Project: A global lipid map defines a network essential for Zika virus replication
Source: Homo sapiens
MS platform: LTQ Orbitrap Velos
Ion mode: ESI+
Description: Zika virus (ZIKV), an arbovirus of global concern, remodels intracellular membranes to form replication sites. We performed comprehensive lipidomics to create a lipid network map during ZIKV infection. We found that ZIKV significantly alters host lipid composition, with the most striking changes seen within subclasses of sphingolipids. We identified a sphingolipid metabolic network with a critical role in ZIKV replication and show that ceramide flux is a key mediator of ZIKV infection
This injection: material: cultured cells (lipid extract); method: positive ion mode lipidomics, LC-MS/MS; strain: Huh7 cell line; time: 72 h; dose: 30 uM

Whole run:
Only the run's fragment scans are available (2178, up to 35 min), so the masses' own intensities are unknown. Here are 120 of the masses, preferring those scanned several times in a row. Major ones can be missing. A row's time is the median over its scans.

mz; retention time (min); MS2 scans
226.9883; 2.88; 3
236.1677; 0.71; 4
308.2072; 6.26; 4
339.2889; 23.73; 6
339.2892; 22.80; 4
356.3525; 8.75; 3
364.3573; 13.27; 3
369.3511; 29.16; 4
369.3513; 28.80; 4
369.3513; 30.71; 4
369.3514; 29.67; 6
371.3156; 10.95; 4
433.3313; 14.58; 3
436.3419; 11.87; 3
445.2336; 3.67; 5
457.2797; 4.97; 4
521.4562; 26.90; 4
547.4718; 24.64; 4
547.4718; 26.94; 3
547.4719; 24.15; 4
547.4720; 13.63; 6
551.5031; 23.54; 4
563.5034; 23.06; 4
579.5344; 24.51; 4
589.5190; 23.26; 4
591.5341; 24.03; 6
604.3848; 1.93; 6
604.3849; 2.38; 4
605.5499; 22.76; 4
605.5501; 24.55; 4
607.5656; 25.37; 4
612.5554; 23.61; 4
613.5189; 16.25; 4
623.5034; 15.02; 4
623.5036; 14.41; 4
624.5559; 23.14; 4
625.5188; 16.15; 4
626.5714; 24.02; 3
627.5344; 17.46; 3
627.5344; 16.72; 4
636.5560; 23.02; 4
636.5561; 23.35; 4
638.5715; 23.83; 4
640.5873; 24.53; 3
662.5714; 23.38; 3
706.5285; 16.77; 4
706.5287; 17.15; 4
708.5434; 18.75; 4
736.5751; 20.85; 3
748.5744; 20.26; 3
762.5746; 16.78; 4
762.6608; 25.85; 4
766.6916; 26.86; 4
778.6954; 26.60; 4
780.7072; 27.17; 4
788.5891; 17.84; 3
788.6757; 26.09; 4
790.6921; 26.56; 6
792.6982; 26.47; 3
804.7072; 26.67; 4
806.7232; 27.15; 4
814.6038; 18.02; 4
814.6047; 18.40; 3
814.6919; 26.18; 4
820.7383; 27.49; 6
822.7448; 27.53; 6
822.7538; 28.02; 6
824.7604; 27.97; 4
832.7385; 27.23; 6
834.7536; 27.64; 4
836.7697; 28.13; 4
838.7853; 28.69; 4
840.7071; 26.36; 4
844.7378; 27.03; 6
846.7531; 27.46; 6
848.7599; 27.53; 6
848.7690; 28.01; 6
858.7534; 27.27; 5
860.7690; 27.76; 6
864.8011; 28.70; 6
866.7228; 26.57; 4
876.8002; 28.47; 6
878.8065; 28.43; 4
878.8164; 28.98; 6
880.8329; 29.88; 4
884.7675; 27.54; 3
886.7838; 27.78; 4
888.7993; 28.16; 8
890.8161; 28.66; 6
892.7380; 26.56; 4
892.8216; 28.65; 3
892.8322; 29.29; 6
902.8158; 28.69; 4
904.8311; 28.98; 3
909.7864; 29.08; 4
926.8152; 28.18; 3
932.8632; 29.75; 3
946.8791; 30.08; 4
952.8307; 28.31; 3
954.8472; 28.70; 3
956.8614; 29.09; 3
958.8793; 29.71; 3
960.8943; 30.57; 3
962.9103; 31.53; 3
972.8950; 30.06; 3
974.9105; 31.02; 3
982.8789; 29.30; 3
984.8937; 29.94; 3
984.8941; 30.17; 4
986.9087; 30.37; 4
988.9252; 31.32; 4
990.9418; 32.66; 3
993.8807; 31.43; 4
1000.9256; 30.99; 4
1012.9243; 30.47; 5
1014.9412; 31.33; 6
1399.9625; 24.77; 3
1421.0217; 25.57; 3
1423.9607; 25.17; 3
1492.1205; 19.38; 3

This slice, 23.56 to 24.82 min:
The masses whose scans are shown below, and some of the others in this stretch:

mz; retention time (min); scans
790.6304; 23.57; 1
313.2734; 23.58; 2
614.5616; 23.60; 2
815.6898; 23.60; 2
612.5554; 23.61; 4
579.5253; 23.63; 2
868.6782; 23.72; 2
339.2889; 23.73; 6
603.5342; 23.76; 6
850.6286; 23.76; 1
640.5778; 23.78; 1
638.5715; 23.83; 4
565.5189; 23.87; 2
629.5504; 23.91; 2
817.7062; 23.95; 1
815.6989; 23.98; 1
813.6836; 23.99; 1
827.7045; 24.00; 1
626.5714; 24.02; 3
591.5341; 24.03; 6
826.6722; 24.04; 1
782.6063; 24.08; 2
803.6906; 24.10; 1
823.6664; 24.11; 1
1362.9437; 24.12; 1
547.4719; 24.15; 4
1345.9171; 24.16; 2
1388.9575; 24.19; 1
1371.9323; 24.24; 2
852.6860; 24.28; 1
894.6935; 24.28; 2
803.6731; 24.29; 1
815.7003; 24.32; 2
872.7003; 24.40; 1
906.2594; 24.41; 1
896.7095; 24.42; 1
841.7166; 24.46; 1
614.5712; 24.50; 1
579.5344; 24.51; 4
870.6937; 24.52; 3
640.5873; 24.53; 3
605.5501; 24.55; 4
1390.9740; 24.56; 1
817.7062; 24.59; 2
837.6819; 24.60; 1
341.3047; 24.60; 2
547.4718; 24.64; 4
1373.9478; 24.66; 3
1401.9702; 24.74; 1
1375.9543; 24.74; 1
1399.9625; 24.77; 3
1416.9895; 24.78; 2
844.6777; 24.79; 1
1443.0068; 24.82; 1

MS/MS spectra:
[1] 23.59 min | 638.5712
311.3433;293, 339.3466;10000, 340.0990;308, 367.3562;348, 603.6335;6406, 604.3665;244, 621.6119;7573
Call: Best ion formula, uncertain: C39H76NO5+. This scan alone may not settle the call. Some main peaks are unassigned, so the spectrum may be mixed.

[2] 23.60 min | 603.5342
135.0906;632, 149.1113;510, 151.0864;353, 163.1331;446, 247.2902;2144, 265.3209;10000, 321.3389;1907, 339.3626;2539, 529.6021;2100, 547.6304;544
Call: Composition C39H71O4+; not identified further. This scan alone may not settle the call. Some main peaks are unassigned, so the spectrum may be mixed.

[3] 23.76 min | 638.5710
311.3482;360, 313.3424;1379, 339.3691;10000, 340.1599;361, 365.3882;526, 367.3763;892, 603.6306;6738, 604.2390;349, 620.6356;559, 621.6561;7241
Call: Reads as inorganic or metal-containing ion. (p = 0.80)

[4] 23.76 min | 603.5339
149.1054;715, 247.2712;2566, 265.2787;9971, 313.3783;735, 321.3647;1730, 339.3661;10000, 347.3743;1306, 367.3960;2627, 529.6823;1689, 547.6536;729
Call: Best ion formula, uncertain: C39H71O4+. This scan alone may not settle the call. Some main peaks are unassigned, so the spectrum may be mixed.

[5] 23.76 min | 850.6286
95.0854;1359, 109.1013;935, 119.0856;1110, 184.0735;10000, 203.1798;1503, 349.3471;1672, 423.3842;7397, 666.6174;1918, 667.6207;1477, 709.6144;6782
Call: Composition C49H89NO8P+; not identified further. (p = 0.99). Likely class: Glycerophospholipids.
Peak assignments:
  709.6144 C47H81O4+
  666.6174 C45H80NO2+
  423.3842 C27H51O3+
  349.3471 C24H45O+
  203.1798 C15H23+
  184.0735 C5H15NO4P+
  119.0856 C9H11+
  109.1013 C8H13+
  95.0854 C7H11+

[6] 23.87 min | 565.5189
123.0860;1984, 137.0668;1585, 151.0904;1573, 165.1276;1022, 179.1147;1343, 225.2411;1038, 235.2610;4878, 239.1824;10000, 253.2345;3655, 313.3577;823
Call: Composition C36H69O4+; not identified further. This scan alone may not settle the call.

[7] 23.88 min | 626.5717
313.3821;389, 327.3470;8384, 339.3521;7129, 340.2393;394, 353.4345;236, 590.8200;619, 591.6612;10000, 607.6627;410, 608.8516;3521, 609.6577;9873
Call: Best ion formula, uncertain: C38H76NO5+. This scan alone may not settle the call. Some main peaks are unassigned, so the spectrum may be mixed.

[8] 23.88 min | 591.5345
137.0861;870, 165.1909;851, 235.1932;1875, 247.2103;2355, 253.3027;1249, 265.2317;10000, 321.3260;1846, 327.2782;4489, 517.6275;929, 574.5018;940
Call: Composition C38H71O4+; not identified further. This scan alone may not settle the call. Some main peaks are unassigned, so the spectrum may be mixed.

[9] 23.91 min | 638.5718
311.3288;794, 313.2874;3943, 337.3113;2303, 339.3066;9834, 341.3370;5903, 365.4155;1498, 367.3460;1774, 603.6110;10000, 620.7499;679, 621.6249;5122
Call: Composition C39H76NO5+; not identified further. This scan alone may not settle the call. Some main peaks are unassigned, so the spectrum may be mixed.

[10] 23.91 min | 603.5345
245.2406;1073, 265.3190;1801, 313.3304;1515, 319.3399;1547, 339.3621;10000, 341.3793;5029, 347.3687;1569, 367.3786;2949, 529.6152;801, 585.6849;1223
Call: Best ion formula, uncertain: C39H71O4+. (p = 0.79).
Peak assignments:
  347.3687 C25H47+
  341.3793 C23H49O+
  339.3621 C23H47O+

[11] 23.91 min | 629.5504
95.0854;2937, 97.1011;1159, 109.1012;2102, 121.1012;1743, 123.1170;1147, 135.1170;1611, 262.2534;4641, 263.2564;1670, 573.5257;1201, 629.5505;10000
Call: Best ion formula, uncertain: C41H73O4+. (p = 0.55).
Peak assignments:
  629.5505 C41H73O4+ (precursor)
  573.5257 C38H69O3+ (loss of C3H4O)
  135.1170 C10H15+
  123.1170 C9H15+
  121.1012 C9H13+
  109.1012 C8H13+
  97.1011 C7H13+
  95.0854 C7H11+

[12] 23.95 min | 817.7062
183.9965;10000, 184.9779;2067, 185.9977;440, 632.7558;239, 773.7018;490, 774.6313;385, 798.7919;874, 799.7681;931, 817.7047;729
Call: Best ion formula, uncertain: C47H96N2O6P+. The selected precursor is its M+2 isotope peak.

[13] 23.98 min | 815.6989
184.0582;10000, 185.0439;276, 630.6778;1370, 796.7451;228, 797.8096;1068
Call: Best ion formula, uncertain: C47H96N2O6P+. Some main peaks are unassigned, so the spectrum may be mixed.

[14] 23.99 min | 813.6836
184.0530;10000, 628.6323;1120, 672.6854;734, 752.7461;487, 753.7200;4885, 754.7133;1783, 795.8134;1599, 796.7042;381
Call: Best ion formula, uncertain: C47H94N2O6P+. This scan alone may not settle the call. (p = 0.70)

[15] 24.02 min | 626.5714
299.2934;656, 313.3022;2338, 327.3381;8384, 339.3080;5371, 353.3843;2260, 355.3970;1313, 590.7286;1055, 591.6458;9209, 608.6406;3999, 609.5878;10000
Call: Best ion formula, uncertain: C38H76NO5+. This scan alone may not settle the call. Some main peaks are unassigned, so the spectrum may be mixed.

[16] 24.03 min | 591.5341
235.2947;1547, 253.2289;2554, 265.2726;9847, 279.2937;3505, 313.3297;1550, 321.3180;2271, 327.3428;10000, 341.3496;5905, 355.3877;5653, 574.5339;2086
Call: Composition C38H71O4+; not identified further. This scan alone may not settle the call. Some main peaks are unassigned, so the spectrum may be mixed.

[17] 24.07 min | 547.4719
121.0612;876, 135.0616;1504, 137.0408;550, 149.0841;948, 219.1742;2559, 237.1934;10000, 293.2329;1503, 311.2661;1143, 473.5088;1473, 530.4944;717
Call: Composition C35H63O4+; not identified further. This scan alone may not settle the call. Some main peaks are unassigned, so the spectrum may be mixed.

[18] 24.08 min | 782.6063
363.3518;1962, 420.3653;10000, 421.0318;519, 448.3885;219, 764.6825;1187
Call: Best ion formula, uncertain: C45H85NO7P+.

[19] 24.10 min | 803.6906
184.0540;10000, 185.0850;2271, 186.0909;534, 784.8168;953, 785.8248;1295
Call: Best ion formula, uncertain: C46H94N2O6P+. The selected precursor is its M+2 isotope peak.

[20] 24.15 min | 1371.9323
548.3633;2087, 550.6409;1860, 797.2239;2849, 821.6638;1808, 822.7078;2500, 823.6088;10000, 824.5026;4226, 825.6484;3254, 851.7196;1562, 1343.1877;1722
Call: Best ion formula, uncertain: C75H137O17P2+. Another ion of the same compound would help confirm this. Some main peaks are unassigned, so the spectrum may be mixed.

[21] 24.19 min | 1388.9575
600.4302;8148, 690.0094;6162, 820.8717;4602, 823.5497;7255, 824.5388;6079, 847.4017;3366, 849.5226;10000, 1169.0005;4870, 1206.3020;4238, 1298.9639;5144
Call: Best ion formula, uncertain: C75H140NO17P2+. Another ion of the same compound would help confirm this.

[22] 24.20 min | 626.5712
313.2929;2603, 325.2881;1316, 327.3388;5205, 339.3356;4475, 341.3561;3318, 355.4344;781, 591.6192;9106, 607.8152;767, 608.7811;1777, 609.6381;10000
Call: Best ion formula, uncertain: C38H76NO5+. This scan alone may not settle the call. Some main peaks are unassigned, so the spectrum may be mixed.

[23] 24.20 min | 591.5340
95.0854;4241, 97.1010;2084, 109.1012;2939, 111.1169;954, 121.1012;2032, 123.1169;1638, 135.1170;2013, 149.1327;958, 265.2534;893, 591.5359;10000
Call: Composition C38H71O4+; not identified further. (p = 1.00). Likely class: Glycerolipids.
Peak assignments:
  591.5359 C38H71O4+ (precursor)
  265.2534 C18H33O+
  149.1327 C11H17+
  135.1170 C10H15+
  123.1169 C9H15+
  121.1012 C9H13+
  111.1169 C8H15+
  109.1012 C8H13+
  97.1010 C7H13+
  95.0854 C7H11+

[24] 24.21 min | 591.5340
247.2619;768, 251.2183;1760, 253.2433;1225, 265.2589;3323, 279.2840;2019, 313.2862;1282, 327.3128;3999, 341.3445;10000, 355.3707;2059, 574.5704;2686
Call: Best ion formula, uncertain: C38H71O4+.

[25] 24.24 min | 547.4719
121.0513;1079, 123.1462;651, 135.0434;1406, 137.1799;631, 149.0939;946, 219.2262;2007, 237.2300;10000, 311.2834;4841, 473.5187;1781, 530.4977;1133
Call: Composition C35H63O4+; not identified further. This scan alone may not settle the call. Some main peaks are unassigned, so the spectrum may be mixed.

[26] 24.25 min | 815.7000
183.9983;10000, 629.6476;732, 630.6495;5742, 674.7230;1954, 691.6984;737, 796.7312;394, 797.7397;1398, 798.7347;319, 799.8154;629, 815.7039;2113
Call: Best ion formula, uncertain: C47H96N2O6P+.

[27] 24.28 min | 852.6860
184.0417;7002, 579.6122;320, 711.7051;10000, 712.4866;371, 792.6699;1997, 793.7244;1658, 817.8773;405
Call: Best ion formula, uncertain: C50H95NO7P+. This scan alone may not settle the call.

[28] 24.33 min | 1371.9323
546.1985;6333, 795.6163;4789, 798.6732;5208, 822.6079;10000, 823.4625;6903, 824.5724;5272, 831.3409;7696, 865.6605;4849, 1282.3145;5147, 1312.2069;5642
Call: Best ion formula, uncertain: C75H137O17P2+. Another ion of the same compound would help confirm this.

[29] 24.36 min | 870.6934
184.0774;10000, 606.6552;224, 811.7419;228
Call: Composition C50H97NO8P+; not identified further.

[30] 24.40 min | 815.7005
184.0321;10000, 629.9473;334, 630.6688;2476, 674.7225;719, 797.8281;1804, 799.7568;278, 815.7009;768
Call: A weak lead: SM 42:1;O2, C47H95N2O6P, [M+H]+. This scan alone may not settle the call. (p = 0.66)

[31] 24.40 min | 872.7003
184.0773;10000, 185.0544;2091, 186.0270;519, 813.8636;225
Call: Best ion formula, uncertain: C50H97NO8P+. The selected precursor is its M+2 isotope peak.

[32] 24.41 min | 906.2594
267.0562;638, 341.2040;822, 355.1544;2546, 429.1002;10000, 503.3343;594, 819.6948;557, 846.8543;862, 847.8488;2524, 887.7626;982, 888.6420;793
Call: Reads as siloxane background ion. This scan alone may not settle the call. (p = 0.93)

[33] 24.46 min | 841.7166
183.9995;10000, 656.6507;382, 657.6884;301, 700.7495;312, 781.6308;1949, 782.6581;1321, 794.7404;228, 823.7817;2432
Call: Best ion formula, uncertain: C49H98N2O6P+. This scan alone may not settle the call.

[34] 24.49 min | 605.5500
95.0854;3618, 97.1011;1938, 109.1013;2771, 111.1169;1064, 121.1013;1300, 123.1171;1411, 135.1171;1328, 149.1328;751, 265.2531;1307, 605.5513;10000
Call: Composition C39H73O4+; not identified further. (p = 0.96). Likely class: Glycerolipids.
Peak assignments:
  605.5513 C39H73O4+ (precursor)
  265.2531 C18H33O+
  149.1328 C11H17+
  135.1171 C10H15+
  123.1171 C9H15+
  121.1013 C9H13+
  111.1169 C8H15+
  109.1013 C8H13+
  97.1011 C7H13+
  95.0854 C7H11+

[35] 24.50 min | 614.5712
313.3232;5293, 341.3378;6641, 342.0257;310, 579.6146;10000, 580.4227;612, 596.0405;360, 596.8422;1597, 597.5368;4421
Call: Best ion formula, uncertain: C37H76NO5+. This scan alone may not settle the call. Some main peaks are unassigned, so the spectrum may be mixed.

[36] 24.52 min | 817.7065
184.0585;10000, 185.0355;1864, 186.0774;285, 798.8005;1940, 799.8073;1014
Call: Best ion formula, uncertain: C47H96N2O6P+. The selected precursor is its M+2 isotope peak.

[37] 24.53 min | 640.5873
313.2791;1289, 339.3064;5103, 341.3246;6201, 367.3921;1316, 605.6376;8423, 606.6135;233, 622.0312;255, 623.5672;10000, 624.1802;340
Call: Best ion formula, uncertain: C39H78NO5+.

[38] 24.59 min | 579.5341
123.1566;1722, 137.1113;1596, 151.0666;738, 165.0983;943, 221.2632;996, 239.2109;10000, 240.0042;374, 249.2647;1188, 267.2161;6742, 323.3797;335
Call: Composition C37H71O4+; not identified further. This scan alone may not settle the call.

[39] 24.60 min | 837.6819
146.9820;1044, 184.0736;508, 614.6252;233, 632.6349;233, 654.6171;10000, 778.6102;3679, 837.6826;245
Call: Probably SM 42:1;O2, C47H95N2O6P, as [M+Na]+. (p = 0.83).
Peak assignments:
  837.6826 C47H95N2NaO6P+ (precursor)
  778.6102 C44H86NNaO6P+ (loss of C3H9N)
  146.9820 C2H5NaO4P+

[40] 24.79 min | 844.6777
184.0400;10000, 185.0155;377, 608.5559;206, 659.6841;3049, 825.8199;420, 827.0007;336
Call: A weak lead: PC 40:1, C48H94NO8P, [M+H]+. (p = 0.59).
Peak assignments:
  184.0400 C11H6NO2+

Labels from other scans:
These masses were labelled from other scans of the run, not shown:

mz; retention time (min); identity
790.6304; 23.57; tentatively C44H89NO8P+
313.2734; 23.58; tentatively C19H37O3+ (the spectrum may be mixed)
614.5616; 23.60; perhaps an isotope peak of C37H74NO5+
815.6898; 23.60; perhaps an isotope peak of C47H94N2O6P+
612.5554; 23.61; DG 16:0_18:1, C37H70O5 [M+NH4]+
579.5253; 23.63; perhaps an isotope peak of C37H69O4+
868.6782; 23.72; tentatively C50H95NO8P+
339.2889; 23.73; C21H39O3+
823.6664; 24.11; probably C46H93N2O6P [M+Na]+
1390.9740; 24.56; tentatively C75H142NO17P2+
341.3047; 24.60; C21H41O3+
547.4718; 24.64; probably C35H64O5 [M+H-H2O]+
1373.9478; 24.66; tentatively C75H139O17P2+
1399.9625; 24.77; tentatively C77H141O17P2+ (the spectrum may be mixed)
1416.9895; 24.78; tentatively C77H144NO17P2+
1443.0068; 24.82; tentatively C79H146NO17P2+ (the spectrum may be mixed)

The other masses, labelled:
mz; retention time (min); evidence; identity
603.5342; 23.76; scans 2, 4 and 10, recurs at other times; probably C39H71O4+ (the spectrum may be mixed) (perhaps background, or a peak's tail)
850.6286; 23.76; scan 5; C49H89NO8P+
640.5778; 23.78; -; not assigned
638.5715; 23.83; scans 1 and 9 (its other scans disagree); tentatively C39H76NO5+ (the spectrum may be mixed)
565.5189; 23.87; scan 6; probably C36H69O4+
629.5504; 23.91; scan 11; tentatively C41H73O4+
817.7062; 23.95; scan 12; perhaps an isotope peak of C47H96N2O6P+
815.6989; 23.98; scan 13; tentatively C47H96N2O6P+ (the spectrum may be mixed)
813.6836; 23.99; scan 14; tentatively C47H94N2O6P+
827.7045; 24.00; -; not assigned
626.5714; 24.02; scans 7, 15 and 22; tentatively C38H76NO5+ (the spectrum may be mixed)
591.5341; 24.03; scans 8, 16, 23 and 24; probably C38H71O4+ (the spectrum may be mixed)
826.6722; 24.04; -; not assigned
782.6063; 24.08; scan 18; tentatively C45H85NO7P+
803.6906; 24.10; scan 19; perhaps an isotope peak of C46H94N2O6P+
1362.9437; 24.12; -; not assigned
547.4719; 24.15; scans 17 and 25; probably C35H63O4+ (the spectrum may be mixed)
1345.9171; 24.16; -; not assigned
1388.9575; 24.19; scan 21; tentatively C75H140NO17P2+
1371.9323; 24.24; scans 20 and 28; tentatively C75H137O17P2+ (the spectrum may be mixed)
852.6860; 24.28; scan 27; tentatively C50H95NO7P+
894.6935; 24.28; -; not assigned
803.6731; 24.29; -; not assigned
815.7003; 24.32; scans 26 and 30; tentatively SM 42:1;O2, C47H95N2O6P [M+H]+
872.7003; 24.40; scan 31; perhaps an isotope peak of C50H97NO8P+
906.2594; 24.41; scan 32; probably a siloxane background ion
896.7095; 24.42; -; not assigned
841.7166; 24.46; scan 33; tentatively C49H98N2O6P+
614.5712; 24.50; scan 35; tentatively C37H76NO5+ (the spectrum may be mixed)
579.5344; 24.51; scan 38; probably C37H71O4+
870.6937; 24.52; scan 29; probably C50H97NO8P+
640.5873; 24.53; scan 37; tentatively C39H78NO5+
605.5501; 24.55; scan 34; C39H73O4+
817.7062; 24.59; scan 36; perhaps an isotope peak of C47H96N2O6P+
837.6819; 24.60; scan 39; likely SM 42:1;O2, C47H95N2O6P [M+Na]+
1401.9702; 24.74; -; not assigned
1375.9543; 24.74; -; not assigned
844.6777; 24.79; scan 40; tentatively PC 40:1, C48H94NO8P [M+H]+